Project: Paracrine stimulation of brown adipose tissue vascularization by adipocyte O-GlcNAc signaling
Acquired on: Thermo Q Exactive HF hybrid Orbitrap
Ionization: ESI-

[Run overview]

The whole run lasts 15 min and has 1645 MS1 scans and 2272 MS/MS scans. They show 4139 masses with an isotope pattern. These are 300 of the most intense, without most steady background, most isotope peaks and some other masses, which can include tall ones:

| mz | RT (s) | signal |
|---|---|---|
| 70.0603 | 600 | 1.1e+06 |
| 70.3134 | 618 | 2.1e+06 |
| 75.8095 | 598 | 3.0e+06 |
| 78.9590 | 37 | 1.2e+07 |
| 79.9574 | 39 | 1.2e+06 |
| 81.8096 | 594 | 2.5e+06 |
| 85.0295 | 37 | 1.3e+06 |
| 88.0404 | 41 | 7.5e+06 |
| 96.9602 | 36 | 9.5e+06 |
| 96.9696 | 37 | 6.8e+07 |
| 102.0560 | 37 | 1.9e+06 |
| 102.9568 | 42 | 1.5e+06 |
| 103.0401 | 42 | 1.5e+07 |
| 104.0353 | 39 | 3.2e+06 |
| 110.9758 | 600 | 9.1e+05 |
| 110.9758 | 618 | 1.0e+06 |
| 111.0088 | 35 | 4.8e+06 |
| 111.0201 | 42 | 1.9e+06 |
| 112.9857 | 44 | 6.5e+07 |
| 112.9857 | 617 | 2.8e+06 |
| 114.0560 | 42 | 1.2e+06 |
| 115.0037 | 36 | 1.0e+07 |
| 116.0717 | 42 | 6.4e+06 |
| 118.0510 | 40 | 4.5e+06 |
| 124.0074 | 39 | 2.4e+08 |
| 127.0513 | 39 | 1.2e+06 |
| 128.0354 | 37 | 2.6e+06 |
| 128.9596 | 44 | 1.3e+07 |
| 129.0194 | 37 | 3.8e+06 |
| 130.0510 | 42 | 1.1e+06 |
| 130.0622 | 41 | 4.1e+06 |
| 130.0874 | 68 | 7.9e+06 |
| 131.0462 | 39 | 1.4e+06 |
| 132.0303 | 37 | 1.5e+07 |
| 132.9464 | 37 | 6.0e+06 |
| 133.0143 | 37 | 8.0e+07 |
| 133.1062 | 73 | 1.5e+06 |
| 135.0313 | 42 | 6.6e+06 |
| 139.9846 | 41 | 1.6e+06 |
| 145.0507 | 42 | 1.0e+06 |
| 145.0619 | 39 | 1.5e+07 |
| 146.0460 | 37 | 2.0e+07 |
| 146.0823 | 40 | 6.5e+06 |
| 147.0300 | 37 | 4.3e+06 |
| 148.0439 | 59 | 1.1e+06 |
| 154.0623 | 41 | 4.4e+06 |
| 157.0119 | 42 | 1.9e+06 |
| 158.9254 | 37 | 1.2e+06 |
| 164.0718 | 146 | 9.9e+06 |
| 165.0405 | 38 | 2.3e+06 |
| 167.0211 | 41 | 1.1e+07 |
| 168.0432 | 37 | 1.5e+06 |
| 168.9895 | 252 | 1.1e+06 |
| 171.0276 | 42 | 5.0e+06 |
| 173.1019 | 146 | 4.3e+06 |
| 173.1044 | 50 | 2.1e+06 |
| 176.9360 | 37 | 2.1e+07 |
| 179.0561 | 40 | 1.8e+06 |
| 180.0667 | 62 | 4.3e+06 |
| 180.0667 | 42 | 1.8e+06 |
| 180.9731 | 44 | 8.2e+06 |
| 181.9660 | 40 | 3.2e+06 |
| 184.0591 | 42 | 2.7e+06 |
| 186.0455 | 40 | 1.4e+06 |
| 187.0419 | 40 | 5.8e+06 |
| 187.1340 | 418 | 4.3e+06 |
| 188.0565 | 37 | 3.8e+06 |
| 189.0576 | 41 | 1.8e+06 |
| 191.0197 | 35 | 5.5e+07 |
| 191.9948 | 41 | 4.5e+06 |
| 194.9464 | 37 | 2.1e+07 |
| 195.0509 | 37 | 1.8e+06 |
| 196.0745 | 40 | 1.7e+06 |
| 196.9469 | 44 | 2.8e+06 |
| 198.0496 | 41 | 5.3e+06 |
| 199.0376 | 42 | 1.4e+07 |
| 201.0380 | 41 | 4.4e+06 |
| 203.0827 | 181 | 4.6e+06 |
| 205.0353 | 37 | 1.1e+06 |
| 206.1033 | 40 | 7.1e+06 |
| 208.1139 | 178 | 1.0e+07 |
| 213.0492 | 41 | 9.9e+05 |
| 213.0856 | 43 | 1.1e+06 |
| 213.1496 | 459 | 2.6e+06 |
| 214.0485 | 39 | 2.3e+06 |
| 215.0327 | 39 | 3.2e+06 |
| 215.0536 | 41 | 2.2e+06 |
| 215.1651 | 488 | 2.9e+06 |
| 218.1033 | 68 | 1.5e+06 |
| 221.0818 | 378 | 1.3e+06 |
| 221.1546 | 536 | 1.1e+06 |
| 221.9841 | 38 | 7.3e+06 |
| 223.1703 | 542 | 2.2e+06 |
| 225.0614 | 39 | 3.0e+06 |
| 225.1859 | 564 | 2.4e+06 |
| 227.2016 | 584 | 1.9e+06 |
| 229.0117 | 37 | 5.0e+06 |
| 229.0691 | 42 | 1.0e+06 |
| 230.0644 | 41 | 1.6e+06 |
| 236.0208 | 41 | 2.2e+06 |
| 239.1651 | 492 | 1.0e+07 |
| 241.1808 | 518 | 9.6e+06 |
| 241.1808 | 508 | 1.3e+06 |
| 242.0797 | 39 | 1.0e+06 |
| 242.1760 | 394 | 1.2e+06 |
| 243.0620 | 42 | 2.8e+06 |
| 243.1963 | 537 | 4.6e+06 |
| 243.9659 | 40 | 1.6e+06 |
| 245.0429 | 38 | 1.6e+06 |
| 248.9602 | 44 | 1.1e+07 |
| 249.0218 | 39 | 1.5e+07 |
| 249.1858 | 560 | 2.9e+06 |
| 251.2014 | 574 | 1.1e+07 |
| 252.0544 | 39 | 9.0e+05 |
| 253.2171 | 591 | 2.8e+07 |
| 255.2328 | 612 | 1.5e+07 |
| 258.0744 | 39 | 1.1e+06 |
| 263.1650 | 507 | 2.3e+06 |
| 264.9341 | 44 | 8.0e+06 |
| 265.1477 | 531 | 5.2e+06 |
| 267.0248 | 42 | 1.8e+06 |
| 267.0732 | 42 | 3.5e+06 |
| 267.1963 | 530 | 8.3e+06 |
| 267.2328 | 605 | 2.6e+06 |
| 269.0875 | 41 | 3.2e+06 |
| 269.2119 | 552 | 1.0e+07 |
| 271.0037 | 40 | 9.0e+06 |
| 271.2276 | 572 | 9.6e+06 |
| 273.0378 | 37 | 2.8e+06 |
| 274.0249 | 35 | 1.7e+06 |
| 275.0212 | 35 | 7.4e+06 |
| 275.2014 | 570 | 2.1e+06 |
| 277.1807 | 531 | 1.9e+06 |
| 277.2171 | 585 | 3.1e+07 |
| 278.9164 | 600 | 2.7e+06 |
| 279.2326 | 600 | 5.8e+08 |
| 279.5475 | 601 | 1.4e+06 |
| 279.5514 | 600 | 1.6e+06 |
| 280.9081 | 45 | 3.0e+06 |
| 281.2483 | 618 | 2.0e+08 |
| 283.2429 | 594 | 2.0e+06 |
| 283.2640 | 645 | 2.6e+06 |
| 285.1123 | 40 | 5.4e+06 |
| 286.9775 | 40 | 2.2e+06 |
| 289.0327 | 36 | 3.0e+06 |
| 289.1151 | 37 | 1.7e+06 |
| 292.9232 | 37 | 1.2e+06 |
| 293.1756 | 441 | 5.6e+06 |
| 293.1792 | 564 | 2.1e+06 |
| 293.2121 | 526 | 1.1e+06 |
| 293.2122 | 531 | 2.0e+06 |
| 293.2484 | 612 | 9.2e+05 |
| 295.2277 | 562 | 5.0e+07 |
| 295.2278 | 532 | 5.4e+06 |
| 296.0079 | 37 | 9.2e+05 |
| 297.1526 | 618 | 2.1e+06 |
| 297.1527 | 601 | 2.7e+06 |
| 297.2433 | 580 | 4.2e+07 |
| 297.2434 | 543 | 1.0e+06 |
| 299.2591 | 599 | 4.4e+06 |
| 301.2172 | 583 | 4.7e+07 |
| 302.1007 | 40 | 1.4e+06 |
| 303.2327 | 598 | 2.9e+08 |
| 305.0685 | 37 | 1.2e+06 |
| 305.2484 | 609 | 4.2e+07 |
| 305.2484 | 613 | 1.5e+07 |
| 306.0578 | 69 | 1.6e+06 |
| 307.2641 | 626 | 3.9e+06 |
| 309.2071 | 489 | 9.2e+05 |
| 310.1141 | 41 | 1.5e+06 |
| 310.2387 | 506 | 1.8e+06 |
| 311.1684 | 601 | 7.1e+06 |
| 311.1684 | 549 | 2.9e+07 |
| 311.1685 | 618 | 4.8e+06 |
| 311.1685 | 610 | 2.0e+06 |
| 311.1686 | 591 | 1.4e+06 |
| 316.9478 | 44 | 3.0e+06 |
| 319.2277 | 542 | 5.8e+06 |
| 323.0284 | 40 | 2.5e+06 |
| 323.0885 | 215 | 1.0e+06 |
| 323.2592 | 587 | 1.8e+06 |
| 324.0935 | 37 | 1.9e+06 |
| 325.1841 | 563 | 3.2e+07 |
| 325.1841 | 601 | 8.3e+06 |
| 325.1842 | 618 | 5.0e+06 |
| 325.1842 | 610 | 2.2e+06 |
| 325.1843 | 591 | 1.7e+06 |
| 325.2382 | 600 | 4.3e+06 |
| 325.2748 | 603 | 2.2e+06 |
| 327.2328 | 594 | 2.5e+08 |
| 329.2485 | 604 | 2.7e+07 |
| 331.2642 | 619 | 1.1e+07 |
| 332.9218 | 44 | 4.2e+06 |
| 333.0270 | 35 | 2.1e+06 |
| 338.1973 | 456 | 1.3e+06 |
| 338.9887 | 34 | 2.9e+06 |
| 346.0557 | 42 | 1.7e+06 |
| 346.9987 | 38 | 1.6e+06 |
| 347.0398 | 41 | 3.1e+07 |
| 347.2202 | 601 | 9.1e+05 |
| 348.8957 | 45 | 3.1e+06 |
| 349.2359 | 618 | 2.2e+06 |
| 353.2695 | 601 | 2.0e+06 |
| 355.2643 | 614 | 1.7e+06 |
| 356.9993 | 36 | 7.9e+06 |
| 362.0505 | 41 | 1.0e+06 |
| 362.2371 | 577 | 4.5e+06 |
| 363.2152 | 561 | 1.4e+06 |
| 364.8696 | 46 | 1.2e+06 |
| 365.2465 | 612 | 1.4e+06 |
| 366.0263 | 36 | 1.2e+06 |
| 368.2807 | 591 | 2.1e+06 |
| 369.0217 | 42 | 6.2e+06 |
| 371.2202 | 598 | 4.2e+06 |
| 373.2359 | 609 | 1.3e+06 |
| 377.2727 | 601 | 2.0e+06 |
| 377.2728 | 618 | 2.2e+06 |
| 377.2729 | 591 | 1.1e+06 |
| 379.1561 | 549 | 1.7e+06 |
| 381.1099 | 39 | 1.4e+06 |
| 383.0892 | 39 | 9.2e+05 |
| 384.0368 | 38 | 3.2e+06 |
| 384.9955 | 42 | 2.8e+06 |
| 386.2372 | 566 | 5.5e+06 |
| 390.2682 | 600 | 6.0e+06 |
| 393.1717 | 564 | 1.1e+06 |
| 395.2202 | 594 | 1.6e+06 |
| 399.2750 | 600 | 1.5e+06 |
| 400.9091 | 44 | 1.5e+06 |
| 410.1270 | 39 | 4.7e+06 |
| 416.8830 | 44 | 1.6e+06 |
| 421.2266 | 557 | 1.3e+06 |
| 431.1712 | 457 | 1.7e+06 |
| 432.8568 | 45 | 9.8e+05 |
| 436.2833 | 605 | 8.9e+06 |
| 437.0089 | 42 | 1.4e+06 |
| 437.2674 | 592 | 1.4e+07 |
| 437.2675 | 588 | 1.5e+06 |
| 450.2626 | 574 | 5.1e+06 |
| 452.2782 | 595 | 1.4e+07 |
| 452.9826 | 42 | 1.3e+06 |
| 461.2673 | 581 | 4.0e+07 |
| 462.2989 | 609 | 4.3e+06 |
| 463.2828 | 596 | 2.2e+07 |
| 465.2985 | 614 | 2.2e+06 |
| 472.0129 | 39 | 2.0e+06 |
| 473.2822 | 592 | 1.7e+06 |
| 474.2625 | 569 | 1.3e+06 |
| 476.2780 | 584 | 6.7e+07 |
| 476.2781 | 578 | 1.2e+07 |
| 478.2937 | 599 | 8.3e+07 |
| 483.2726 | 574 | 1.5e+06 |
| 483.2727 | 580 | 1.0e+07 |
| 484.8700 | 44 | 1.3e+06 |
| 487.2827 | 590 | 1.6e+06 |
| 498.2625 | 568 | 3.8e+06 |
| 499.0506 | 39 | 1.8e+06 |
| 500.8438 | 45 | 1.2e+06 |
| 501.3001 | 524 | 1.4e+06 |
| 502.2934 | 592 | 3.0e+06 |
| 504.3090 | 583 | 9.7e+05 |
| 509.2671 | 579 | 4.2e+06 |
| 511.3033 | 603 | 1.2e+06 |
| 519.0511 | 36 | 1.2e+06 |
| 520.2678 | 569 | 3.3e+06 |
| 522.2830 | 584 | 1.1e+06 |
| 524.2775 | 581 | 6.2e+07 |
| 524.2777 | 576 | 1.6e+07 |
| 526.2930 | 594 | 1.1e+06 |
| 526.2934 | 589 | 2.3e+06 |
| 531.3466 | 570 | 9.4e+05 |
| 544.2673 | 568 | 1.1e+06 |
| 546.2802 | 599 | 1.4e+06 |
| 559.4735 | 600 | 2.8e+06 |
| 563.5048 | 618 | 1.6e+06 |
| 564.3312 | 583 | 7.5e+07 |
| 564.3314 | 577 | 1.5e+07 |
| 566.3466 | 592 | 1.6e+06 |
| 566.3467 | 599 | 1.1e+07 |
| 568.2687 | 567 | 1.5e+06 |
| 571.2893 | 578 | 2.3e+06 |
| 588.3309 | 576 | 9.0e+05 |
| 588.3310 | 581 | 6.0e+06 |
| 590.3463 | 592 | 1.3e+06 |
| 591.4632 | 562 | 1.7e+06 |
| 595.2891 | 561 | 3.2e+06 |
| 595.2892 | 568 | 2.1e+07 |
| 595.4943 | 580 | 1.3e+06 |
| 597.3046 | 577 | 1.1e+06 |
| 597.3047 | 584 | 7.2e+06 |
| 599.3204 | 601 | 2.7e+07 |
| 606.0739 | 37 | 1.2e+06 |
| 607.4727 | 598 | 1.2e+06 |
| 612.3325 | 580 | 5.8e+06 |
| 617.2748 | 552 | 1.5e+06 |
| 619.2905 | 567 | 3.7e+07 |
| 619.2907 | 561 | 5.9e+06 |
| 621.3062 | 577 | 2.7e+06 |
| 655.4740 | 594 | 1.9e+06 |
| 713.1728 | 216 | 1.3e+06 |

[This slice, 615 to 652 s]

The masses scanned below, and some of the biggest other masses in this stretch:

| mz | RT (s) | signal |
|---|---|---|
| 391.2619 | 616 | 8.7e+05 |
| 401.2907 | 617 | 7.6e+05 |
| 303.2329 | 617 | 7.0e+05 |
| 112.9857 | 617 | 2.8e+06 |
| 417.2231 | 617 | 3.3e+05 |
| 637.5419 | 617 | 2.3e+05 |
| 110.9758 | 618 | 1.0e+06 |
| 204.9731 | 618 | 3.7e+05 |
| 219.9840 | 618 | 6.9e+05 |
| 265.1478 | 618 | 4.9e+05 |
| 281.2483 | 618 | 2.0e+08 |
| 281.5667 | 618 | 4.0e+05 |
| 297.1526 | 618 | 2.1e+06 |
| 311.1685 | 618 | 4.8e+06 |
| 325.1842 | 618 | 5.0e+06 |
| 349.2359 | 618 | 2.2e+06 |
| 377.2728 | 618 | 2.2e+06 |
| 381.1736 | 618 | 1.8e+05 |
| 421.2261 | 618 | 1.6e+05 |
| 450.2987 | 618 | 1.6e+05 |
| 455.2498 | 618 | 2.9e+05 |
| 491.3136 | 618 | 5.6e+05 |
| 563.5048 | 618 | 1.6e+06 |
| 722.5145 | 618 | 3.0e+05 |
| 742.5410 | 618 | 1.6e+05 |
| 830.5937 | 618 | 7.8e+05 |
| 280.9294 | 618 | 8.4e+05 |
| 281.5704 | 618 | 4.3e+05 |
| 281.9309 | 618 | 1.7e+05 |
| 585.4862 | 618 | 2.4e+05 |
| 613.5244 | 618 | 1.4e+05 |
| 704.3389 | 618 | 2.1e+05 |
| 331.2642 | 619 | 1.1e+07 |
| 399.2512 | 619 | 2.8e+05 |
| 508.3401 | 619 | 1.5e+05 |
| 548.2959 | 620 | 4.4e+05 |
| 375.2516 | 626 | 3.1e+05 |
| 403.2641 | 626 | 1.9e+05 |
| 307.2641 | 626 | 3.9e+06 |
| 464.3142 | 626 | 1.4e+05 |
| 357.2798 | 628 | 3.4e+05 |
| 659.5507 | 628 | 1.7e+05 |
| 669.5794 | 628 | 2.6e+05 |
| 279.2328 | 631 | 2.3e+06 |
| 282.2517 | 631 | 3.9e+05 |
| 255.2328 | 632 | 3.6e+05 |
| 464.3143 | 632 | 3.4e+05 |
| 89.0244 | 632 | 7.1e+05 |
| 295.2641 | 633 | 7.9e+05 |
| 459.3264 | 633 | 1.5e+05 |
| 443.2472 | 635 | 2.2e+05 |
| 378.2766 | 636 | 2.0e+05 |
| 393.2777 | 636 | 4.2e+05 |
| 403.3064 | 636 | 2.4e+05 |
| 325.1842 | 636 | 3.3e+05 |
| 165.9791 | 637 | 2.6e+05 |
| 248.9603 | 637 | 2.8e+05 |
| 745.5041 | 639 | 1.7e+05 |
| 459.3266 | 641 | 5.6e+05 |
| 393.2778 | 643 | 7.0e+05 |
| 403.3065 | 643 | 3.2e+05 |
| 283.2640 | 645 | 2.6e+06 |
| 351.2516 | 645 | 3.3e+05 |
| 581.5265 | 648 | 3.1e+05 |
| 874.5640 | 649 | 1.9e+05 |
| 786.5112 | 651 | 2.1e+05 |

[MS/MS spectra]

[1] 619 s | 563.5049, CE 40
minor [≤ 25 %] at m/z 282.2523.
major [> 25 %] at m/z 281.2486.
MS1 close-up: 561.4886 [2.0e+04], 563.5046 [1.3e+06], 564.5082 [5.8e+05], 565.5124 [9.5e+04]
Ion formula C36H67O4-; adduct and structure open. Likely class: Fatty Acyls.
Annotated peaks: 281.2486 C18H33O2-

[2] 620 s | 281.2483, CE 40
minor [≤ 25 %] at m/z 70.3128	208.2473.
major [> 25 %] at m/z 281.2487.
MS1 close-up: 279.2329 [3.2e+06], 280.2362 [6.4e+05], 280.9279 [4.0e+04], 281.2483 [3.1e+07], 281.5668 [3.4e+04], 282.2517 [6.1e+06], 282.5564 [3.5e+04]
Ion formula C18H33O2-; adduct and structure open. May be an in-source fragment.

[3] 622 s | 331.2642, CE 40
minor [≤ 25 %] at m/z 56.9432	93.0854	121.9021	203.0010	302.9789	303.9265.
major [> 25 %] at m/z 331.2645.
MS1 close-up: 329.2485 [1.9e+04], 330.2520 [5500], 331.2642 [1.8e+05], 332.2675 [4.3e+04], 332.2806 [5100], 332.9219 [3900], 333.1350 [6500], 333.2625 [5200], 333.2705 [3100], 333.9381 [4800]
Tentative composition C22H35O2-.

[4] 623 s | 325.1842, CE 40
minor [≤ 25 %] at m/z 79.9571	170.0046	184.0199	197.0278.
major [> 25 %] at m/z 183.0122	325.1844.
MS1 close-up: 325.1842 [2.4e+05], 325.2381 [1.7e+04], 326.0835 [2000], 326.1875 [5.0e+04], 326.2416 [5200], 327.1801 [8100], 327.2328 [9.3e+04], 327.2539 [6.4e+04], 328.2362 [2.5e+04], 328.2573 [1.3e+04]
Tentatively 4-dodecan-6-ylbenzenesulfonic acid, CCCCCCC(CCCCC)c1ccc(S(=O)(=O)O)cc1 or a related isomer (C18H30O3S, [M-H]-). Likely class: Benzene and substituted derivatives.
Annotated peaks: 183.0122 C8H7O3S-; 197.0278 C9H9O3S-; 325.1844 precursor

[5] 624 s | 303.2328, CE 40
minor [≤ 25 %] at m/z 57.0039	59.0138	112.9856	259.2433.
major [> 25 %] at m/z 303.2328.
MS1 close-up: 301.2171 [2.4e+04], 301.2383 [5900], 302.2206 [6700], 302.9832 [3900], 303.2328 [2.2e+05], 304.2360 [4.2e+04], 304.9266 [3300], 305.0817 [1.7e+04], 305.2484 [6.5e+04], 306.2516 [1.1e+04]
Tentative composition C20H31O2-.

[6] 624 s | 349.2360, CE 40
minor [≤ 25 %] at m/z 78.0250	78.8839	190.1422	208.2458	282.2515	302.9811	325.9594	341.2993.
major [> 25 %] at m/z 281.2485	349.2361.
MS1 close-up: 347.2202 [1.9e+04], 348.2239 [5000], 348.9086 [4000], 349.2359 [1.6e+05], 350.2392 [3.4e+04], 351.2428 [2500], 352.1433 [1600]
Appears at about the same time as scan 2, and together they fit one molecule, C18H34O2, as [M-H]- there and [M-H+HCOONa]- here. The ion is then C19H34NaO4-.
Annotated peaks: 281.2485 C18H33O2- (loss of CHNaO2); 349.2361 precursor

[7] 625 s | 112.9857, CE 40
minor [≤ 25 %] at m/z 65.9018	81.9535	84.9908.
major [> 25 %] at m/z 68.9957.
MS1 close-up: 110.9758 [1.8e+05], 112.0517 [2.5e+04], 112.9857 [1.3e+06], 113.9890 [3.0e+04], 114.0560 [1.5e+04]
Tentatively Trifluoroacetic acid, O=C(O)C(F)(F)F (C2HF3O2, [M-H]-). Likely class: Carboxylic acids and derivatives.
Annotated peaks: 68.9957 CF3- (loss of CO2); 84.9908 CF3O- (loss of CO)
Chance of each structure for C2HF3O2 [M-H]-: Trifluoroacetic acid, O=C(O)C(F)(F)F, p=0.57; not listed, p=0.43

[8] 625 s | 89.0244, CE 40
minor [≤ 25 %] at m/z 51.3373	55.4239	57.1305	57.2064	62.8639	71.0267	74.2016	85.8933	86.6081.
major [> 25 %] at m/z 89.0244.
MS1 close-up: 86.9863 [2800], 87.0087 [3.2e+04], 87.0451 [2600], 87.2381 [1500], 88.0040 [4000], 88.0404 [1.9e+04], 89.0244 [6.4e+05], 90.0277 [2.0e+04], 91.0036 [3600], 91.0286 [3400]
Ion formula C3H5O3-; adduct and structure open. A better scan would help confirm this.

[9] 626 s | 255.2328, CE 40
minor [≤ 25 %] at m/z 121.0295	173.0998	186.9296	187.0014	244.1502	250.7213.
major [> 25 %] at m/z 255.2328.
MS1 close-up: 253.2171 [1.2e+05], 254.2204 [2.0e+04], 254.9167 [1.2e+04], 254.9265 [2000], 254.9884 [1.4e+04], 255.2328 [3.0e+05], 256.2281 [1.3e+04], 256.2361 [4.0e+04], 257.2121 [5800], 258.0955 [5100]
Tentative composition C16H31O2-.

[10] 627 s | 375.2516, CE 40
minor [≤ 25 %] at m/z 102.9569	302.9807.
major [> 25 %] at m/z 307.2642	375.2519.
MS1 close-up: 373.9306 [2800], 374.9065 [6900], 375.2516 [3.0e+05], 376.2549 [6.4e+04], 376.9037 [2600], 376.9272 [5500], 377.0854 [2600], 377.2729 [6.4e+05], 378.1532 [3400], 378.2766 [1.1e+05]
Ion formula C21H36NaO4-; adduct and structure open. Another ion of the same compound would help confirm this.
Annotated peaks: 307.2642 C20H35O2- (loss of CHNaO2); 375.2519 precursor

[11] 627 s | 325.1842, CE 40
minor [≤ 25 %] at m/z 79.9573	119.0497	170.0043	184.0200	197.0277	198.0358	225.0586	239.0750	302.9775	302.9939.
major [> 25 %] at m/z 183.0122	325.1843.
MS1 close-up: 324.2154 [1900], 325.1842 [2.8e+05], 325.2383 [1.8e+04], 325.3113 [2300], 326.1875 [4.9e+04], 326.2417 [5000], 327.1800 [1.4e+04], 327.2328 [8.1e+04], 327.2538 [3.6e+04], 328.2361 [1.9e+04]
Tentatively 4-dodecan-6-ylbenzenesulfonic acid, CCCCCCC(CCCCC)c1ccc(S(=O)(=O)O)cc1 or a related isomer (C18H30O3S, [M-H]-). Likely class: Benzene and substituted derivatives.
Annotated peaks: 183.0122 C8H7O3S-; 197.0277 C9H9O3S-; 325.1843 precursor

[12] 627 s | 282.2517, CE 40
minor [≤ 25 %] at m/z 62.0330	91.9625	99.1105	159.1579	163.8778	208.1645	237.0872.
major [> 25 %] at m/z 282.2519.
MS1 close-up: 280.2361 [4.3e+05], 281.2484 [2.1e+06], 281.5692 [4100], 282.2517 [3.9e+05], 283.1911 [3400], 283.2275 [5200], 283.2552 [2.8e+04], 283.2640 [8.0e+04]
Tentative composition C18H33O2-. What was isolated is the M+1 isotope of that ion.

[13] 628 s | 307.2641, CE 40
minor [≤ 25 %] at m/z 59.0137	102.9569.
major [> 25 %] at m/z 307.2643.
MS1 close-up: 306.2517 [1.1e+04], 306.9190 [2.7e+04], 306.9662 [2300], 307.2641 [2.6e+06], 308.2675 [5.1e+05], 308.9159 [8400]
Tentative composition C20H35O2-. A better scan would help confirm this.

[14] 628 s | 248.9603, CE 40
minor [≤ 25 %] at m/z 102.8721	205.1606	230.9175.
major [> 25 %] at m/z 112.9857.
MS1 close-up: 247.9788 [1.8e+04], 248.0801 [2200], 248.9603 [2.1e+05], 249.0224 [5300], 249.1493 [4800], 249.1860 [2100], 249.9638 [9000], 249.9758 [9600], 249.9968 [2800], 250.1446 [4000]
Reads as inorganic or metal-containing ion.

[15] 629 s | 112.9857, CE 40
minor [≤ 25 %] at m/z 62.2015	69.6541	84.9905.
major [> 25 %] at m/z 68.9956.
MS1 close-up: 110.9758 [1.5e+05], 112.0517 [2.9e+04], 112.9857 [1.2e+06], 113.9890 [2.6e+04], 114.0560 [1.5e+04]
Tentatively Trifluoroacetic acid, O=C(O)C(F)(F)F (C2HF3O2, [M-H]-).
Annotated peaks: 68.9956 CF3- (loss of CO2); 84.9905 CF3O- (loss of CO)
Chance of each structure for C2HF3O2 [M-H]-: Trifluoroacetic acid, O=C(O)C(F)(F)F, p=0.55; not listed, p=0.45

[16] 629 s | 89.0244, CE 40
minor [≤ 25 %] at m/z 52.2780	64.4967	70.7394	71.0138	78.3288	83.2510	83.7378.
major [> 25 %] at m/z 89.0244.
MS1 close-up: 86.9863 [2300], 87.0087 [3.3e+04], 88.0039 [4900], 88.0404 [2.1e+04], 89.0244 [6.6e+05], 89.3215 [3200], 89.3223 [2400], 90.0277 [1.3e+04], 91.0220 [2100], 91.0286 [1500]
Ion formula C3H5O3-; adduct and structure open. A better scan would help confirm this.

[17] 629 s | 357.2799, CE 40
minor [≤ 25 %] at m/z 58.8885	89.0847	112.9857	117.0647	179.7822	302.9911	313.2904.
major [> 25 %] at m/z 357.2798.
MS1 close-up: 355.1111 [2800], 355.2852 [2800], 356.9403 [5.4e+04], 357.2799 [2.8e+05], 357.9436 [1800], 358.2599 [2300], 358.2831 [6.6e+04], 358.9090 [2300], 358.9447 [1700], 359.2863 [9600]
Tentative composition C24H37O2-.

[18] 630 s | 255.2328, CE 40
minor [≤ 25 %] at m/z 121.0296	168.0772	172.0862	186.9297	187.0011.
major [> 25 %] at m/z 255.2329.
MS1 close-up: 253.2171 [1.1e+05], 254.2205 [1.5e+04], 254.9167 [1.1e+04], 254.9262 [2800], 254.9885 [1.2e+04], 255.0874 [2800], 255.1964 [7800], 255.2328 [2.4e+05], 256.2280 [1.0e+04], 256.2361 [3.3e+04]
Tentative composition C16H31O2-. A better scan would help confirm this.

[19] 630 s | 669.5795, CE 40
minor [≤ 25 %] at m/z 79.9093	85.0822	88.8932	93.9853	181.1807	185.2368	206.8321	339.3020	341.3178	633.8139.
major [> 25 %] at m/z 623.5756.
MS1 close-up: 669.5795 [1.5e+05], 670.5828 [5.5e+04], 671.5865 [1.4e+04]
Tentative composition C39H77N2O6-. A better scan would help confirm this.
Annotated peaks: 339.3020 C20H39N2O2-; 341.3178 C20H41N2O2-; 623.5756 C38H75N2O4- (loss of CH2O2)

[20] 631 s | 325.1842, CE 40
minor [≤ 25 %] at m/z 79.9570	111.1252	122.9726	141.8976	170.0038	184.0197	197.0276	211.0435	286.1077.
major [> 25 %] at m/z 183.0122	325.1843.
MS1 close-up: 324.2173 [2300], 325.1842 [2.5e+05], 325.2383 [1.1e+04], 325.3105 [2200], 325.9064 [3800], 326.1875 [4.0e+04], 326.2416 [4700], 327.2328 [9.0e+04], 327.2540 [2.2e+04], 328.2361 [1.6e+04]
Tentatively 4-dodecan-6-ylbenzenesulfonic acid, CCCCCCC(CCCCC)c1ccc(S(=O)(=O)O)cc1 or a related isomer (C18H30O3S, [M-H]-). Likely class: Benzene and substituted derivatives.
Annotated peaks: 183.0122 C8H7O3S-; 197.0276 C9H9O3S-; 325.1843 precursor

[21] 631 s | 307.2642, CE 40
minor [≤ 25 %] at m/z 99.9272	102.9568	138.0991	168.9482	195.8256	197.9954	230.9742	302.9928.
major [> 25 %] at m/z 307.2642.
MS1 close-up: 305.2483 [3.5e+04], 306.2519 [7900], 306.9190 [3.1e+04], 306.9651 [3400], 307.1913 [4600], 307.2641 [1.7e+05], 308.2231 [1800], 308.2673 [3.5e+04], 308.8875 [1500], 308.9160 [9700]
Tentative composition C20H35O2-.

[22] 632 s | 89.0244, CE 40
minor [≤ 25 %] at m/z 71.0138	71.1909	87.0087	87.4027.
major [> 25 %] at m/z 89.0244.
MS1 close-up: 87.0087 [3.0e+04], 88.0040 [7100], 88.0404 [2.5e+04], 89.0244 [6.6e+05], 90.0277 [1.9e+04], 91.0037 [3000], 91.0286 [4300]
Ion formula C3H5O3-; adduct and structure open. A better scan would help confirm this.

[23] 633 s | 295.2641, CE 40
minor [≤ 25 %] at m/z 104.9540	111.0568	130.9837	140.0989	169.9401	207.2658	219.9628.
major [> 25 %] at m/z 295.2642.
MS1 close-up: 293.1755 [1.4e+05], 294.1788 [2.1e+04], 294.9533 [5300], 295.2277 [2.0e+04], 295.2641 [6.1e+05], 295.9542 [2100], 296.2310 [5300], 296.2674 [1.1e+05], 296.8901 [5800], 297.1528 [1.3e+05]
Tentative composition C19H35O2-.

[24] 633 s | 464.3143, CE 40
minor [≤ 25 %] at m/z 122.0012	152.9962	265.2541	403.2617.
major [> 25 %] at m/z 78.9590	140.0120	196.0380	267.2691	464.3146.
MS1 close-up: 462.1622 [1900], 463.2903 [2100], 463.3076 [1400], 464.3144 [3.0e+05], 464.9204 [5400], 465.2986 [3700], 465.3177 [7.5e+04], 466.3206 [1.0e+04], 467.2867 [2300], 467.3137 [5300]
Ion formula C23H47NO6P-; adduct and structure open. Likely class: Glycerophospholipids.
Annotated peaks: 78.9590 O3P-; 122.0012 C2H5NO3P-; 140.0120 C2H7NO4P-; 196.0380 C5H11NO5P-; 267.2691 C18H35O-; 464.3146 precursor

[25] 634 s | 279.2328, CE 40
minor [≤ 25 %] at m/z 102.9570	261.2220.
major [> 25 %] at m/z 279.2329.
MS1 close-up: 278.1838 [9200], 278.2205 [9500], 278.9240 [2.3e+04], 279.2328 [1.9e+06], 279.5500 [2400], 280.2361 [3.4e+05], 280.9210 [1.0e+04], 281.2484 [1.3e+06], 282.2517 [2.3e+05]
Likely formula C18H32O2 ([M-H]-, ion C18H31O2-). A better scan would help confirm this.
Annotated peaks: 261.2220 C18H29O- (loss of H2O); 279.2329 precursor

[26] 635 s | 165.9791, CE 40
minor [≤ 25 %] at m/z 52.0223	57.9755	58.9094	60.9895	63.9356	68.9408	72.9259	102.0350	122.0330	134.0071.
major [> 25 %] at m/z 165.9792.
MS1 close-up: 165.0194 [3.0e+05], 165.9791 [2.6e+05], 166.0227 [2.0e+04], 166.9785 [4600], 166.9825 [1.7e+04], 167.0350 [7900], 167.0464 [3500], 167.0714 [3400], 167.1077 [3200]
Candidate ion formulas, none certain: C7H4NS2- 0.91. Top candidate: [M-H]- of C7H5NS2. If C7H4NS2-: fragments: 134.0071 C7H4NS-, 102.0350 C7H4N-, 57.9755 CNS-. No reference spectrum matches.

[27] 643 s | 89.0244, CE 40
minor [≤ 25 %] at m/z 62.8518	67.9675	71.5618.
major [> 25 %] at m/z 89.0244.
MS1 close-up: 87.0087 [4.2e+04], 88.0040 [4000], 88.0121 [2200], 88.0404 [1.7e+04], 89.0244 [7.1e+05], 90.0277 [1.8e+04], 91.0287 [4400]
Tentative composition C3H5O3-. A better scan would help confirm this.

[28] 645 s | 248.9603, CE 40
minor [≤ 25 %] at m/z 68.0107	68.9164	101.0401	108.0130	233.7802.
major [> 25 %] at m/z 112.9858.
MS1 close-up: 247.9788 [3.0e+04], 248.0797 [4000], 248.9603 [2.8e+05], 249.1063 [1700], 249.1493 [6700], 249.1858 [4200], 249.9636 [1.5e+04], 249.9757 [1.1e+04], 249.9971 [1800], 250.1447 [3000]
Reads as inorganic or metal-containing ion.

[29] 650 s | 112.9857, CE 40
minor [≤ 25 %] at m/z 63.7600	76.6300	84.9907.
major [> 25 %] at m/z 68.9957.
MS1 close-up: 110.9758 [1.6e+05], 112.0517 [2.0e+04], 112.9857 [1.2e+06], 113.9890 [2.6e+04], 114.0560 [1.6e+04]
Tentatively Trifluoroacetic acid, O=C(O)C(F)(F)F (C2HF3O2, [M-H]-).
Annotated peaks: 68.9957 CF3- (loss of CO2); 84.9907 CF3O- (loss of CO)
Chance of each structure for C2HF3O2 [M-H]-: Trifluoroacetic acid, O=C(O)C(F)(F)F, p=0.55; not listed, p=0.45

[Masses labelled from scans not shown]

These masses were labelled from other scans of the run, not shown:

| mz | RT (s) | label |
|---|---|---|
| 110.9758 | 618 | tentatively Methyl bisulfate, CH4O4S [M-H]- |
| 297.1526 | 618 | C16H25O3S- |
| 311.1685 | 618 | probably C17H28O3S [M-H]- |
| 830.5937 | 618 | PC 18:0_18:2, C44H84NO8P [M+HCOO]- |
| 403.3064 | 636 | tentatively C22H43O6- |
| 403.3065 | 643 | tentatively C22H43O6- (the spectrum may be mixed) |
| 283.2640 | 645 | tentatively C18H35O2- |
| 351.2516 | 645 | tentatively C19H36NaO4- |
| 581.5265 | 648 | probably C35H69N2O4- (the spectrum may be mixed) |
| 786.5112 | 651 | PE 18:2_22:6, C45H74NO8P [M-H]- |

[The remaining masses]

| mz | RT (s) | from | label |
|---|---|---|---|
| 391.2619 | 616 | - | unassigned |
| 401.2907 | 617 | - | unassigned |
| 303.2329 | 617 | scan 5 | tentatively C20H31O2- |
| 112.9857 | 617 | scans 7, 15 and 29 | tentatively Trifluoroacetic acid, C2HF3O2 [M-H]-, usually a lab contaminant |
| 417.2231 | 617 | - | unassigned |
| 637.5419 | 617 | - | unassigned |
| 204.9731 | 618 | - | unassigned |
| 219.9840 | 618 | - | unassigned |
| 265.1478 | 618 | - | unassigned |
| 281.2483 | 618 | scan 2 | probably C18H33O2-, which with 349.2359, 563.5048 and 585.4862 fits [M-H]- of C18H34O2 |
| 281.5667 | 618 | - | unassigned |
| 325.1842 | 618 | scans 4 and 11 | tentatively 4-dodecan-6-ylbenzenesulfonic acid or an isomer, C18H30O3S [M-H]-, usually a lab contaminant |
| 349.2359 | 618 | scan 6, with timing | probably [M-H+HCOONa]- of the molecule that gives 281.2483 (C18H34O2) |
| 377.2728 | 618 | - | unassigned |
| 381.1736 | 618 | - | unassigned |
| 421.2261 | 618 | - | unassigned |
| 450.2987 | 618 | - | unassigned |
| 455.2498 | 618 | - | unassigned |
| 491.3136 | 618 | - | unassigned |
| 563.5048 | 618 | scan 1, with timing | probably [2M-H]- of the molecule that gives 281.2483 (C18H34O2) |
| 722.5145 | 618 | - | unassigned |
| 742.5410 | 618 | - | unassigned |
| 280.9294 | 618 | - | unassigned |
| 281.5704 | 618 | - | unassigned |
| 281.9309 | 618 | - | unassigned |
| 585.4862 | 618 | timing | probably [2M+Na-2H]- of the molecule that gives 281.2483 (C18H34O2) |
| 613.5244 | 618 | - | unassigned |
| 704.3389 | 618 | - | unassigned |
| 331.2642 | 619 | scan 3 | tentatively C22H35O2- |
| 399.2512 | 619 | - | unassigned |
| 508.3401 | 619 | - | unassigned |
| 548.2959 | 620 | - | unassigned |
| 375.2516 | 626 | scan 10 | probably C21H36NaO4- |
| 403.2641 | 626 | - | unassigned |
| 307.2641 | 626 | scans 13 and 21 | tentatively C20H35O2- |
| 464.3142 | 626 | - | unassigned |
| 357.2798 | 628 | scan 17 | tentatively C24H37O2- |
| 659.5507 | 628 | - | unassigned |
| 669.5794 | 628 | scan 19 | tentatively C39H77N2O6- |
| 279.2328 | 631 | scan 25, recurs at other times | probably C18H32O2 [M-H]- (perhaps background, or a peak's tail) |
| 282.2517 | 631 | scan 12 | perhaps an isotope peak of C18H33O2- |
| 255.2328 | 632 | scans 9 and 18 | tentatively C16H31O2- |
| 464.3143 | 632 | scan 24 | C23H47NO6P- |
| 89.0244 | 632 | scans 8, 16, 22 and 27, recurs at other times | probably C3H5O3- (perhaps background, or a peak's tail) |
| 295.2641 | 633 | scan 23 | tentatively C19H35O2- |
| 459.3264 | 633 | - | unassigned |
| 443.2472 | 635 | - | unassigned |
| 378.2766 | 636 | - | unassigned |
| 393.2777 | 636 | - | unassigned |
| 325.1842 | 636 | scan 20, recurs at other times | tentatively 4-dodecan-6-ylbenzenesulfonic acid or an isomer, C18H30O3S [M-H]-, usually a lab contaminant (perhaps background, or a peak's tail) |
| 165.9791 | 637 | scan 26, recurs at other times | unassigned (perhaps background, or a peak's tail) |
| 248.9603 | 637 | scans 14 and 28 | probably an inorganic or metal-containing ion |
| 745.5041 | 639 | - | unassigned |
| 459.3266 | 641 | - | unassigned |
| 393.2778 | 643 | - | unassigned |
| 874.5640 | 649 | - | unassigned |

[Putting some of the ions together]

- At 618 s, 4 masses probably come from one molecule, C18H34O2: 281.2483 [M-H]-, 349.2359 [M-H+HCOONa]-, 563.5048 [2M-H]- and 585.4862 [2M+Na-2H]-.